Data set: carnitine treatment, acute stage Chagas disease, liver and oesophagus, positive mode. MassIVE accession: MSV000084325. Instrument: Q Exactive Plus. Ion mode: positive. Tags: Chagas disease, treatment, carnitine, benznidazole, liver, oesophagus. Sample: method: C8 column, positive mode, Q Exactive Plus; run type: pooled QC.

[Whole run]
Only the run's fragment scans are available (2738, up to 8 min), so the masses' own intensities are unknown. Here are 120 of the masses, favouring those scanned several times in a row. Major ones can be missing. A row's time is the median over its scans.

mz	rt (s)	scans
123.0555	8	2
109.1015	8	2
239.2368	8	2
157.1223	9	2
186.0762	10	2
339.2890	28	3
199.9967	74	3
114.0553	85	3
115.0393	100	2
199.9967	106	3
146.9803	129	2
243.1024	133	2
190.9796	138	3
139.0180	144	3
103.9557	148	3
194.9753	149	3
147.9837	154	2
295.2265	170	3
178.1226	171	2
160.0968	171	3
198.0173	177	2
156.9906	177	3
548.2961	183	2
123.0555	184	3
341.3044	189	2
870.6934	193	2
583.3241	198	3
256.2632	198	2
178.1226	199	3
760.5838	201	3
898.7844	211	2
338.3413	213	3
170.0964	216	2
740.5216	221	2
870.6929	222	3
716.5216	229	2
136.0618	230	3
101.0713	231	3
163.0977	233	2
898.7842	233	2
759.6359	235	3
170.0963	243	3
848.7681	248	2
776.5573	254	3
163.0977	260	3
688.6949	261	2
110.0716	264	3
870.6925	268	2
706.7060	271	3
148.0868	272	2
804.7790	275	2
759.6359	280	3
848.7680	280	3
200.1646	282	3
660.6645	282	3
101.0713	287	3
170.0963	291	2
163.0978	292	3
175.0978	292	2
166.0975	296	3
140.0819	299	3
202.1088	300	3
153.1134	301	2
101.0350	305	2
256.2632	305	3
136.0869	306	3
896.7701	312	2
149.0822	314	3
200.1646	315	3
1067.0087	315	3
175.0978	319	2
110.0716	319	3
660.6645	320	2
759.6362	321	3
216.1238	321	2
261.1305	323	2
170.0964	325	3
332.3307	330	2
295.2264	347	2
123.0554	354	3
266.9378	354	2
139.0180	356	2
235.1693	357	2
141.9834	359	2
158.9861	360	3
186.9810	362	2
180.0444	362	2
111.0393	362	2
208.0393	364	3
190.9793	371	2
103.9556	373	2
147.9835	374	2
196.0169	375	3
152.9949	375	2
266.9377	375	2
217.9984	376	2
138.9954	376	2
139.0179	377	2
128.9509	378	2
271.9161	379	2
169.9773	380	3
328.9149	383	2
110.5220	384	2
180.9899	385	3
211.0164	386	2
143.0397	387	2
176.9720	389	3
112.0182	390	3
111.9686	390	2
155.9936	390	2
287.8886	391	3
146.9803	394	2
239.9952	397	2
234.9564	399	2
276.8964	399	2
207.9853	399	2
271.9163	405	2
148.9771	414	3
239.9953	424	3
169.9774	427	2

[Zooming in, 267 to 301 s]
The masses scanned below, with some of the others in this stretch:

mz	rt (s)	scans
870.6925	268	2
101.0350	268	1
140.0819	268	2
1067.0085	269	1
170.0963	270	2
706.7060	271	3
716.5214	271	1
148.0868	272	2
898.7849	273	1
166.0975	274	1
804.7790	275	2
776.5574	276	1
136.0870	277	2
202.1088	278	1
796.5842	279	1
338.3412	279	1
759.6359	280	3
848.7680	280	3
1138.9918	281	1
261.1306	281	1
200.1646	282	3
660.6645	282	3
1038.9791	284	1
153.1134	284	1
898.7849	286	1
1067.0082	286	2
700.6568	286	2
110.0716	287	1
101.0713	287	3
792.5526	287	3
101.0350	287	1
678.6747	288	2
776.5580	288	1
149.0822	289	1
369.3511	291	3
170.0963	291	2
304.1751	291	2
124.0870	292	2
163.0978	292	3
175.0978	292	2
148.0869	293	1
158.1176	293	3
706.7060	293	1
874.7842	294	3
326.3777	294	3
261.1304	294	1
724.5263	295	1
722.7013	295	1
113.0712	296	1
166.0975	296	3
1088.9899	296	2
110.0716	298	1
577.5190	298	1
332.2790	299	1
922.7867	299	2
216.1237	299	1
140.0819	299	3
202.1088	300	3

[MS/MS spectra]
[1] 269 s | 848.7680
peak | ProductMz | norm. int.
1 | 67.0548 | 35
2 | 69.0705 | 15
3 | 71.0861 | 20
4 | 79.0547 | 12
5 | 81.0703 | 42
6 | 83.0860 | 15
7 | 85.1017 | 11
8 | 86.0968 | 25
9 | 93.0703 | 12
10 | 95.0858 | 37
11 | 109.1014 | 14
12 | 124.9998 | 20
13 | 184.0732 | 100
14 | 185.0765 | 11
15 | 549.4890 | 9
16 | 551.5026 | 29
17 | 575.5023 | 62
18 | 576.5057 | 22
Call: Level 4: C53H102NO6+.
Fragment ions:
67.0548: C5H7+
69.0705: C5H9+
71.0861: C5H11+
79.0547: C6H7+
81.0703: C6H9+
83.0860: C6H11+
85.1017: C6H13+
86.0968: C5H12N+
93.0703: C7H9+
95.0858: C7H11+
109.1014: C8H13+
549.4890: C35H65O4+

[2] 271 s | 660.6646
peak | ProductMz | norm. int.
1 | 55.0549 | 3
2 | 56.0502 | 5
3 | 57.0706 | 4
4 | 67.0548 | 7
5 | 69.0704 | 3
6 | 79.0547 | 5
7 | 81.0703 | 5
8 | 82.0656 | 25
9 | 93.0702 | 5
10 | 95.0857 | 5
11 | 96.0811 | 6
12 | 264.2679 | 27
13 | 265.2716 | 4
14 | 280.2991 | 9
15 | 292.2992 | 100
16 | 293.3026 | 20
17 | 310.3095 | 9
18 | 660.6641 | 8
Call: Composition C44H86NO2+; not identified further.

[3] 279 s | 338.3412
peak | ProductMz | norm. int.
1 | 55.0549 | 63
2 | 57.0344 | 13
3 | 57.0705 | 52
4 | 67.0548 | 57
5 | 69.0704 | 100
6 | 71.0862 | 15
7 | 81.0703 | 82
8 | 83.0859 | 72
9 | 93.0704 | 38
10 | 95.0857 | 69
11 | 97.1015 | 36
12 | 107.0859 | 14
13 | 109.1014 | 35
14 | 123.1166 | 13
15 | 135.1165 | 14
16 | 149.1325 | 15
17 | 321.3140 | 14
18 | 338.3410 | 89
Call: Composition C22H44NO+; not identified further. Estimated probability 1.00.
Fragment ions:
55.0549: C4H7+
57.0344: C3H5O+
57.0705: C4H9+
67.0548: C5H7+
69.0704: C5H9+
71.0862: C5H11+
81.0703: C6H9+
83.0859: C6H11+
93.0704: C7H9+
95.0857: C7H11+
97.1015: C7H13+
107.0859: C8H11+
109.1014: C8H13+
123.1166: C9H15+
135.1165: C10H15+
149.1325: C11H17+
338.3410: precursor

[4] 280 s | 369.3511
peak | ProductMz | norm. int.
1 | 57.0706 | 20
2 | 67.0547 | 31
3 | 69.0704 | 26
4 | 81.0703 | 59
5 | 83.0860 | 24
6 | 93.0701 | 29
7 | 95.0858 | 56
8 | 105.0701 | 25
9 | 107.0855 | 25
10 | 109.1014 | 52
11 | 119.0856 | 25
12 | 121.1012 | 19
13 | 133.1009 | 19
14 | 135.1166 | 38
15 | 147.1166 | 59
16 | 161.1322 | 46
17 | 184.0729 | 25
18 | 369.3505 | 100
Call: Small ions: 121.1012 C9H13+, 119.0856 C9H11+, 109.1014 C8H13+, 107.0855 C8H11+, 105.0701 C8H9+, 95.0858 C7H11+, 93.0701 C7H9+, 83.0860 C6H11+, 81.0703 C6H9+, 69.0704 C5H9+, 67.0547 C5H7+.

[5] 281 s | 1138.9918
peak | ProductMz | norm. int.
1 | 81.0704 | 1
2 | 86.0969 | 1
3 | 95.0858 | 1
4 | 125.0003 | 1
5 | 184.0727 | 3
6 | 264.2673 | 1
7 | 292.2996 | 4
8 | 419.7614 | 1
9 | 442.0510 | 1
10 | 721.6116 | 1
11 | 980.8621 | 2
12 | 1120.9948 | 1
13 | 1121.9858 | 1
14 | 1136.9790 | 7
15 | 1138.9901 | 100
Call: Small ions: 95.0858 C7H11+, 86.0969 C5H12N+, 81.0704 C6H9+.

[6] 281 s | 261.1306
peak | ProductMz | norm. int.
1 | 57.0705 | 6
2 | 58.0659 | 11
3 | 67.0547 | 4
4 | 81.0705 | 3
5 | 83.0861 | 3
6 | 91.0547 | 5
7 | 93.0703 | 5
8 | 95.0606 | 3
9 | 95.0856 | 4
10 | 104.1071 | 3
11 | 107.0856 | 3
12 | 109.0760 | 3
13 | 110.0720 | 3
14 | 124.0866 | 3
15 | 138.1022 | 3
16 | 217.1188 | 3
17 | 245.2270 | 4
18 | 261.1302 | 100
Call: Small ions: 109.0760 C6H9N2+, 107.0856 C8H11+, 104.1071 C5H14NO+, 95.0856 C7H11+, 95.0606 C5H7N2+, 93.0703 C7H9+, 91.0547 C7H7+, 83.0861 C6H11+, 81.0705 C6H9+, 67.0547 C5H7+.

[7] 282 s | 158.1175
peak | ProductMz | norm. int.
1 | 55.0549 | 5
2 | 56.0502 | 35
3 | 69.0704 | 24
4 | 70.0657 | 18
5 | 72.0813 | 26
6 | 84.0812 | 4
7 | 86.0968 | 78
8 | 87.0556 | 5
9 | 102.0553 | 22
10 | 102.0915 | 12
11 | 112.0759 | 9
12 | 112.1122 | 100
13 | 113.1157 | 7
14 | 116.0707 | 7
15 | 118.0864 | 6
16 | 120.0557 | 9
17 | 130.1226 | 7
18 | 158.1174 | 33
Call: Likely formula C8H15NO2 ([M+H]+, ion C8H16NO2+). Estimated probability 0.87.
Fragment ions:
55.0549: C4H7+
56.0502: C3H6N+
69.0704: C5H9+
70.0657: C4H8N+
72.0813: C4H10N+
84.0812: C5H10N+
86.0968: C5H12N+
102.0553: C4H8NO2+
102.0915: C5H12NO+
112.0759: C6H10NO+
112.1122: C7H14N+
116.0707: C5H10NO2+
118.0864: C5H12NO2+
130.1226: C7H16NO+
158.1174: precursor
Structure candidates for C8H15NO2 [M+H]+, most likely first:
2-(ethenylamino)-4-methylpentanoic acid, C=CNC(CC(C)C)C(=O)O: 13%
2-methyl-4-(2-methylpropyl)-1,3-oxazolidin-5-one, CC(C)CC1NC(C)OC1=O: 4%
something else: 83%

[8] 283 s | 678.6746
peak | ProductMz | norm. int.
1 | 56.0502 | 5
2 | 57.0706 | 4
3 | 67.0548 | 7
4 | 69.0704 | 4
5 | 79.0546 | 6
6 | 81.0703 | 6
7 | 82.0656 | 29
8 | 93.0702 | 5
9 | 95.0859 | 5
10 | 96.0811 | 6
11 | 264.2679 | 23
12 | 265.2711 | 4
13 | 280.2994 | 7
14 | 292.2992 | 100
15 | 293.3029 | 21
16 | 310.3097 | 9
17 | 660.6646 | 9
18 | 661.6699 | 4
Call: Composition C44H88NO3+; not identified further.

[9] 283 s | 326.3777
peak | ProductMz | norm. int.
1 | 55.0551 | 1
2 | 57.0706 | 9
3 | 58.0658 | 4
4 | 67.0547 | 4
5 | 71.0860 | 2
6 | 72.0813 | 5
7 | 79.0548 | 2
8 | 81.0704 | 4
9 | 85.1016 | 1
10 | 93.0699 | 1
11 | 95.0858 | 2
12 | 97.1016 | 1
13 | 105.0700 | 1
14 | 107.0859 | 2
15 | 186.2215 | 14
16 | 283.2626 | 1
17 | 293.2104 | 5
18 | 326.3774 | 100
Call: [M]+ of C22H48N; probably Didecyl-dimethylammonium, CCCCCCCCCC[N+](C)(C)CCCCCCCCCC or a near isomer. Estimated probability 0.89.
Fragment ions:
55.0551: C4H7+
57.0706: C4H9+
58.0658: C3H8N+
71.0860: C5H11+
72.0813: C4H10N+
85.1016: C6H13+
97.1016: C7H13+
186.2215: C12H28N+
326.3774: precursor

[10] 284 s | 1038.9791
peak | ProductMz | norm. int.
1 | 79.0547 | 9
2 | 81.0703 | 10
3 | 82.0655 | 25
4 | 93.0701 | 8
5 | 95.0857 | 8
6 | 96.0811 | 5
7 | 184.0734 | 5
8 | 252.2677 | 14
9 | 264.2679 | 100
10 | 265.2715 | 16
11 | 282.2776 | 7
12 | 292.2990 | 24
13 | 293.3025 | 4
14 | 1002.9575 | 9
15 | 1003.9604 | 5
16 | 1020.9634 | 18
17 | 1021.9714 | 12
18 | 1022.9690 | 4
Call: Tentative composition C68H128NO5+.

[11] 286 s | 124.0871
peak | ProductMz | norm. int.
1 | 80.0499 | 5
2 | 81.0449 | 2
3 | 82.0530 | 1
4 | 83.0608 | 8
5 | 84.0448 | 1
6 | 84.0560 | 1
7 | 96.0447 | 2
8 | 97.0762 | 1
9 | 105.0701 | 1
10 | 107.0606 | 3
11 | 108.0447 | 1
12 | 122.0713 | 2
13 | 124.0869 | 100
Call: Composition C6H10N3+; not identified further. Estimated probability 1.00.
Fragment ions:
80.0499: C5H6N+
81.0449: C4H5N2+
83.0608: C4H7N2+
84.0560: C3H6N3+
97.0762: C5H9N2+
107.0606: C6H7N2+
124.0869: precursor

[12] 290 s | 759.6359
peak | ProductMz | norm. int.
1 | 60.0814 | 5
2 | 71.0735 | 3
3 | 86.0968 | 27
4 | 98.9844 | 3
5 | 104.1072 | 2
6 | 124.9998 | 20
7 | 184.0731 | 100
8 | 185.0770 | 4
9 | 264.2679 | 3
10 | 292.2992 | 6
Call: Level 3: SM 38:1;O2 | C43H87N2O6P | [M+H]+. Only the total of carbons and double bonds is known.
Fragment ions:
60.0814: C3H10N+
86.0968: C5H12N+
124.9998: C2H6O4P+
184.0731: C5H15NO4P+

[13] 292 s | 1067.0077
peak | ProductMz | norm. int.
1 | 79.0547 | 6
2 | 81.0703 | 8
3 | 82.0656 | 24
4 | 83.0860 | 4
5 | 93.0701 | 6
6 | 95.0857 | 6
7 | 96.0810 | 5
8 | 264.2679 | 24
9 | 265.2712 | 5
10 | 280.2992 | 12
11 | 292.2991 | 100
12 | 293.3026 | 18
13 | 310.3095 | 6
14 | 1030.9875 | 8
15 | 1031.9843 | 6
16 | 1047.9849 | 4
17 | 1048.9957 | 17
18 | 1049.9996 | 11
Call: Composition C70H132NO5+; not identified further.

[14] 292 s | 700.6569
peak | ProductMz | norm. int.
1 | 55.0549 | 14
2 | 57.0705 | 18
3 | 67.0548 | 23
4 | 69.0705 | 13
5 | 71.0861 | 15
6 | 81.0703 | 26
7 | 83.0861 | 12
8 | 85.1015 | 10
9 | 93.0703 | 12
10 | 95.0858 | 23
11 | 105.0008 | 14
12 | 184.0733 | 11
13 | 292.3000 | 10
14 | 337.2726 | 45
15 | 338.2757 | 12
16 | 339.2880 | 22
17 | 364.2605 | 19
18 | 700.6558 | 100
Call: A weak lead: Cer 44:1;O2, C44H87NO3, [M+Na]+. Estimated probability 0.51.
Fragment ions:
55.0549: C4H7+
57.0705: C4H9+
67.0548: C5H7+
69.0705: C5H9+
71.0861: C5H11+
81.0703: C6H9+
83.0861: C6H11+
85.1015: C6H13+
93.0703: C7H9+
95.0858: C7H11+
292.3000: C20H38N+
337.2726: C19H38NaO3+
339.2880: C19H40NaO3+
700.6558: precursor

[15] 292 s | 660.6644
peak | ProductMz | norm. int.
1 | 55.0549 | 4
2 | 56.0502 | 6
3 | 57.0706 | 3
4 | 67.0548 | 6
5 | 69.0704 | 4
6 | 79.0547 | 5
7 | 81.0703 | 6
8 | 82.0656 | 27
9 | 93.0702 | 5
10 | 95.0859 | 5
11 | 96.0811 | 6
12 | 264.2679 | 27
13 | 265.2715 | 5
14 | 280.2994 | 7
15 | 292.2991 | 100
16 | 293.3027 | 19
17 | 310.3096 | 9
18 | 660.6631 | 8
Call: Composition C44H86NO2+; not identified further.

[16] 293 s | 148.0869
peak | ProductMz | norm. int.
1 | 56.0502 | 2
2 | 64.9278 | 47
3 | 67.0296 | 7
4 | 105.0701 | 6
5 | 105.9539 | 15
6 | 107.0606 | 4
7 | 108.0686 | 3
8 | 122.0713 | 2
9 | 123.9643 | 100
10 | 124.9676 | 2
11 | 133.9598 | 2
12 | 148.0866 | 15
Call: Tentative composition C8H10N3+. Much of the strong signal is not assigned to this ion.

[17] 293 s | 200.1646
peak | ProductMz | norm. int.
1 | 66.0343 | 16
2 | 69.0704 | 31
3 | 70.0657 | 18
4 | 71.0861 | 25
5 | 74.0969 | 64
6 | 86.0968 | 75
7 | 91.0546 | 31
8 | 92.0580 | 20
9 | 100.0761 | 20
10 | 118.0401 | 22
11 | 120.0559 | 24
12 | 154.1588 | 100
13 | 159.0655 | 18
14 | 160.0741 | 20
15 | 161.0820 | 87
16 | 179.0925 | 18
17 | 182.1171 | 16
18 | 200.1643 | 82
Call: Likely formula C11H21NO2 ([M+H]+, ion C11H22NO2+). Estimated probability 0.76.
Fragment ions:
66.0343: C4H4N+
69.0704: C5H9+
70.0657: C4H8N+
71.0861: C5H11+
74.0969: C4H12N+
86.0968: C5H12N+
91.0546: C7H7+
100.0761: C5H10NO+
154.1588: C10H20N+
200.1643: precursor

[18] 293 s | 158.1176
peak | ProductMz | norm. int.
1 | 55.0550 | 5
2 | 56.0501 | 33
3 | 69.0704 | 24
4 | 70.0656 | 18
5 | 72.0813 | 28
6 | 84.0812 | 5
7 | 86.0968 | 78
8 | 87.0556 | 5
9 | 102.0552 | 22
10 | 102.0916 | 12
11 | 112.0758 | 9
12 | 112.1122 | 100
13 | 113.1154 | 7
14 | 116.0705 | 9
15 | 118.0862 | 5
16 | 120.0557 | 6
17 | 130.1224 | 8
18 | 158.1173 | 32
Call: Likely formula C8H15NO2 ([M+H]+, ion C8H16NO2+). Estimated probability 0.86.
Fragment ions:
55.0550: C4H7+
56.0501: C3H6N+
69.0704: C5H9+
70.0656: C4H8N+
72.0813: C4H10N+
84.0812: C5H10N+
86.0968: C5H12N+
102.0552: C4H8NO2+
102.0916: C5H12NO+
112.0758: C6H10NO+
112.1122: C7H14N+
116.0705: C5H10NO2+
118.0862: C5H12NO2+
130.1224: C7H16NO+
158.1173: precursor
Structure candidates for C8H15NO2 [M+H]+, most likely first:
2-(ethenylamino)-4-methylpentanoic acid, C=CNC(CC(C)C)C(=O)O: 13%
2-methyl-4-(2-methylpropyl)-1,3-oxazolidin-5-one, CC(C)CC1NC(C)OC1=O: 4%
something else: 83%

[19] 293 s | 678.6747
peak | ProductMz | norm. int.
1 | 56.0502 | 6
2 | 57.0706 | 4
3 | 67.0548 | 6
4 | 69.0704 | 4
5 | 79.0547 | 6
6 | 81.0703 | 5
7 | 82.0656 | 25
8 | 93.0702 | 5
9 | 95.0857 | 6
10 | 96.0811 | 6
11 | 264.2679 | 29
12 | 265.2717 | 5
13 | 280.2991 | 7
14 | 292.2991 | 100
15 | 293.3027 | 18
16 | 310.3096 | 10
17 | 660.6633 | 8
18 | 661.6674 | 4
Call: Composition C44H88NO3+; not identified further.

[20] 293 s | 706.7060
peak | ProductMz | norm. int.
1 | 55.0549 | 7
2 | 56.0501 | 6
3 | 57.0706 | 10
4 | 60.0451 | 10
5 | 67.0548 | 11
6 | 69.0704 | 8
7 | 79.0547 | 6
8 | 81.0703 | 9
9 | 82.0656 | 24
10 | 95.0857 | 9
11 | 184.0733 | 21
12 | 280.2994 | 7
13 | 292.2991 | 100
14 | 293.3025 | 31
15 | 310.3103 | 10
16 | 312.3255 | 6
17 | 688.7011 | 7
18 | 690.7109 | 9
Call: Composition C46H92NO3+; not identified further.

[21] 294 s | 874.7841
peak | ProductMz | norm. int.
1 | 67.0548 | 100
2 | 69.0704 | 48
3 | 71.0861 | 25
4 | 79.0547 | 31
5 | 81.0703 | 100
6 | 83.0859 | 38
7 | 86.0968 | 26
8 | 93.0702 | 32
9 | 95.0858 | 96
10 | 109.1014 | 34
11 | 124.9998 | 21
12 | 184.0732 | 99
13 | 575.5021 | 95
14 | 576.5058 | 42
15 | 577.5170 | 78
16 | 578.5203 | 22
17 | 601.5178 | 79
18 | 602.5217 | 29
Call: The ion is best explained as C55H104NO6+.
Fragment ions:
67.0548: C5H7+
69.0704: C5H9+
71.0861: C5H11+
79.0547: C6H7+
81.0703: C6H9+
83.0859: C6H11+
86.0968: C5H12N+
93.0702: C7H9+
95.0858: C7H11+
109.1014: C8H13+

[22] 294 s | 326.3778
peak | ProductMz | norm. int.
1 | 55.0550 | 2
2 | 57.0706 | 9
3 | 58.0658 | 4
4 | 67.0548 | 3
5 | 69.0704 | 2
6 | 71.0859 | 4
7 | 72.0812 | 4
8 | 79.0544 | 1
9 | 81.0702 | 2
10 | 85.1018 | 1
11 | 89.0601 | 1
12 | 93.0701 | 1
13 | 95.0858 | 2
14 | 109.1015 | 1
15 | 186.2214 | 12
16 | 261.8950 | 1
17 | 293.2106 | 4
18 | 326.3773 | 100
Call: [M]+ of C22H48N; probably Didecyl-dimethylammonium, CCCCCCCCCC[N+](C)(C)CCCCCCCCCC or a near isomer. Estimated probability 0.87. Class: Organonitrogen compounds.
Fragment ions:
55.0550: C4H7+
57.0706: C4H9+
58.0658: C3H8N+
69.0704: C5H9+
71.0859: C5H11+
72.0812: C4H10N+
85.1018: C6H13+
186.2214: C12H28N+
326.3773: precursor

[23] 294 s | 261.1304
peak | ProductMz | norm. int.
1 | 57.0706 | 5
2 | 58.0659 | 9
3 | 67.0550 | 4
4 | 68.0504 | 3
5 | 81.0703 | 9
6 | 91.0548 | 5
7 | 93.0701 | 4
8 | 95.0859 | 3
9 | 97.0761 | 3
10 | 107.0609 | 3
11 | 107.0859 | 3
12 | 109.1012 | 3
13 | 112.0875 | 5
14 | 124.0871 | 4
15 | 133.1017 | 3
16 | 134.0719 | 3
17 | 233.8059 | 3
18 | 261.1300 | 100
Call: Likely formula C10H22O6 ([M+Na]+, ion C10H22NaO6+). Another ion of the same compound would help confirm this. Estimated probability 0.73.
Fragment ions:
57.0706: C4H9+
67.0550: C5H7+
81.0703: C6H9+
91.0548: C7H7+
93.0701: C7H9+
95.0859: C7H11+
107.0859: C8H11+
109.1012: C8H13+
133.1017: C10H13+
261.1300: precursor

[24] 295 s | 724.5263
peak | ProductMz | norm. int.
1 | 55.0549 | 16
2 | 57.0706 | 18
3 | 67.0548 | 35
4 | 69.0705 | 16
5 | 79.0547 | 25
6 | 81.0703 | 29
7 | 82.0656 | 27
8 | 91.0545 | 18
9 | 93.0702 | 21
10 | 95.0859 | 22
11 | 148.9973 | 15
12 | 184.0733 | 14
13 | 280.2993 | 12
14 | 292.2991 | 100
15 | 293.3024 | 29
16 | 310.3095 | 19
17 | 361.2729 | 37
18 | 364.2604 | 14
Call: Composition C41H75NO7P+; not identified further. Estimated probability 0.94. Class: Glycerophospholipids.
Fragment ions:
55.0549: C4H7+
57.0706: C4H9+
67.0548: C5H7+
69.0705: C5H9+
79.0547: C6H7+
81.0703: C6H9+
82.0656: C5H8N+
91.0545: C7H7+
93.0702: C7H9+
95.0859: C7H11+
184.0733: C5H15NO4P+

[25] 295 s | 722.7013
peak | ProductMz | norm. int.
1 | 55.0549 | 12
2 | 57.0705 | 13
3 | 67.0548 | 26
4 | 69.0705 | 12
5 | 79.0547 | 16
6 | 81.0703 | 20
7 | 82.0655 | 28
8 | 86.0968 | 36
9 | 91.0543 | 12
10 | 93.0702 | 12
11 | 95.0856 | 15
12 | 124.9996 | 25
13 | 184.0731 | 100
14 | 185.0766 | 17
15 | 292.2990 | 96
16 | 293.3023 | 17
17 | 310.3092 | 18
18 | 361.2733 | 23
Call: Small ions: 95.0856 C7H11+, 93.0702 C7H9+, 91.0543 C7H7+, 86.0968 C5H12N+, 82.0655 C5H8N+, 81.0703 C6H9+, 79.0547 C6H7+, 69.0705 C5H9+, 67.0548 C5H7+, 57.0705 C4H9+.

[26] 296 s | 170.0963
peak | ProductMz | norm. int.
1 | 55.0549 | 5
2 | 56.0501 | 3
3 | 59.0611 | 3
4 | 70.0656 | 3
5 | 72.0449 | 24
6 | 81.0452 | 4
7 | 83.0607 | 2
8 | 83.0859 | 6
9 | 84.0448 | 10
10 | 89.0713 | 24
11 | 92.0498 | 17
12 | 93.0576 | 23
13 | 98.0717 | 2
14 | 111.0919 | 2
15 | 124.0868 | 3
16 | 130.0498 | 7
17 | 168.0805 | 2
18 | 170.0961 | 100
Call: Composition C12H12N+; not identified further.

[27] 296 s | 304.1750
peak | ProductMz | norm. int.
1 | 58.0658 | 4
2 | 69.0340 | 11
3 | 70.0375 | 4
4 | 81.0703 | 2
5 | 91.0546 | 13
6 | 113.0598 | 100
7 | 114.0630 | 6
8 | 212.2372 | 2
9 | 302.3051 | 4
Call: [M+NH4]+ of C14H22O6, probably C=C(C)C(=O)OCCOCCOCCOC(=O)C(=C)C. Estimated probability 0.75. Class: Carboxylic acids and derivatives.
Fragment ions:
69.0340: C4H5O+ (*C(=O)C(=C)C)
91.0546: C7H7+
113.0598: C6H9O2+ (*CCOC(=O)C(=C)C)
Structure candidates for C14H22O6 [M+NH4]+, most likely first:
C=C(C)C(=O)OCCOCCOCCOC(=O)C(=C)C: 75%
something else: 25%

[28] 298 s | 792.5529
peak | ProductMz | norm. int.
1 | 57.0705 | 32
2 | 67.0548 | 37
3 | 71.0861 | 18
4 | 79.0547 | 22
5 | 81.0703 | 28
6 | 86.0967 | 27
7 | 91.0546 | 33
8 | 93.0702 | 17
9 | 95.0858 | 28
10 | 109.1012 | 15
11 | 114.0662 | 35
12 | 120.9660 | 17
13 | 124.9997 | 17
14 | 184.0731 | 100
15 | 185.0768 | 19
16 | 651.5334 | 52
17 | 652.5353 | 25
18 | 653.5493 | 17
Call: Tentative composition C45H79NO8P+. Estimated probability 0.85. Class: Glycerophospholipids.
Fragment ions:
57.0705: C4H9+
67.0548: C5H7+
71.0861: C5H11+
79.0547: C6H7+
81.0703: C6H9+
86.0967: C5H12N+
91.0546: C7H7+
93.0702: C7H9+
95.0858: C7H11+
109.1012: C8H13+
124.9997: C2H6O4P+
184.0731: C5H15NO4P+

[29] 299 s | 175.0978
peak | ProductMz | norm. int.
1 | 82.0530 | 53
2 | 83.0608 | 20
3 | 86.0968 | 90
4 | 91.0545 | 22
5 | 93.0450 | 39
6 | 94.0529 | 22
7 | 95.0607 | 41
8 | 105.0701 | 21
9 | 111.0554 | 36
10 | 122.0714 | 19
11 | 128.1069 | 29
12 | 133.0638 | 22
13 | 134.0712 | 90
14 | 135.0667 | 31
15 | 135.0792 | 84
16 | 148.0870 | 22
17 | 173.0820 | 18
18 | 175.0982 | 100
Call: Composition C9H11N4+; not identified further. Estimated probability 0.99.
Fragment ions:
83.0608: C4H7N2+
91.0545: C7H7+
93.0450: C5H5N2+
94.0529: C5H6N2+•
95.0607: C5H7N2+
122.0714: C6H8N3+
133.0638: C7H7N3+•
134.0712: C7H8N3+
135.0667: C6H7N4+
135.0792: C7H9N3+•
148.0870: C8H10N3+
175.0982: precursor

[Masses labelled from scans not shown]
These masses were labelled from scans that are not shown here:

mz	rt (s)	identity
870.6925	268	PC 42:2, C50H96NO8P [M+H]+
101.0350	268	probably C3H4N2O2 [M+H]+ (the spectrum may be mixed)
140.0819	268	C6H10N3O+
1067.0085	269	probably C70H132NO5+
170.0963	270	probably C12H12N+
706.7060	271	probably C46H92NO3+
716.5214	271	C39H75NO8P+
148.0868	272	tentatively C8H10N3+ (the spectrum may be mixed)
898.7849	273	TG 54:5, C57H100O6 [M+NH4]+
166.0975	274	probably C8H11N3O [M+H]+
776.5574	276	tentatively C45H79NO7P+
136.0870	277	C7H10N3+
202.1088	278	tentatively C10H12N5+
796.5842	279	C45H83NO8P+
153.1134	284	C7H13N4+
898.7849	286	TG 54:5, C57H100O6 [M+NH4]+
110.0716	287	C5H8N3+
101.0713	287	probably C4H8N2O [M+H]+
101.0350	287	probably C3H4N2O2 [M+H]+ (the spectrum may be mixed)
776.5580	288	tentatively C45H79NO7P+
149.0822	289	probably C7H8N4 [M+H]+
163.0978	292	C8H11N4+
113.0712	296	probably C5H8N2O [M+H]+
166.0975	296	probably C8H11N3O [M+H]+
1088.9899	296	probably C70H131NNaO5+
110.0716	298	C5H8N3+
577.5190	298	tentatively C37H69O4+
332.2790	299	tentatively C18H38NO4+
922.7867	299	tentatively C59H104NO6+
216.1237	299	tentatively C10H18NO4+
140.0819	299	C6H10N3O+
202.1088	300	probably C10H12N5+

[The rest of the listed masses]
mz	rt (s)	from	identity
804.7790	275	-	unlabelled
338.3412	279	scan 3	C22H44NO+
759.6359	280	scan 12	SM 38:1;O2, C43H87N2O6P [M+H]+
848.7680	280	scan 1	C53H102NO6+
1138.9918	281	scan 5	unlabelled
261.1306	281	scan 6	unlabelled
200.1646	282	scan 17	probably C11H21NO2 [M+H]+
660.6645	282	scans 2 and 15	probably C44H86NO2+
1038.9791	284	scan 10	tentatively C68H128NO5+
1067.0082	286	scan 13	probably C70H132NO5+
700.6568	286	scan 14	tentatively Cer 44:1;O2, C44H87NO3 [M+Na]+
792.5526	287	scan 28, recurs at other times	tentatively C45H79NO8P+ (perhaps background, or a peak's tail)
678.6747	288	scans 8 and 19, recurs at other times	probably C44H88NO3+ (perhaps background, or a peak's tail)
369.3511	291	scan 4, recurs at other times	unlabelled (perhaps background, or a peak's tail)
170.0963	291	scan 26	probably C12H12N+
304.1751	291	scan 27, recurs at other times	likely C=C(C)C(=O)OCCOCCOCCOC(=O)C(=C)C, C14H22O6 [M+NH4]+, usually a lab contaminant (perhaps background, or a peak's tail)
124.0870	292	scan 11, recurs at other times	C6H10N3+ (perhaps background, or a peak's tail)
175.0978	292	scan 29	C9H11N4+
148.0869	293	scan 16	tentatively C8H10N3+ (the spectrum may be mixed)
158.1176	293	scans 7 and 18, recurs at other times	probably C8H15NO2 [M+H]+ (perhaps background, or a peak's tail)
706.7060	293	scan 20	probably C46H92NO3+
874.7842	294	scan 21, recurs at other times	C55H104NO6+ (perhaps background, or a peak's tail)
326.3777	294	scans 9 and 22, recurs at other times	likely Didecyl-dimethylammonium or an isomer, C22H48N [M]+, usually a lab contaminant (perhaps background, or a peak's tail)
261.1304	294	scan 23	probably C10H22O6 [M+Na]+
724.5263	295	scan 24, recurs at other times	C41H75NO7P+ (perhaps background, or a peak's tail)
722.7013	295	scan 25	unlabelled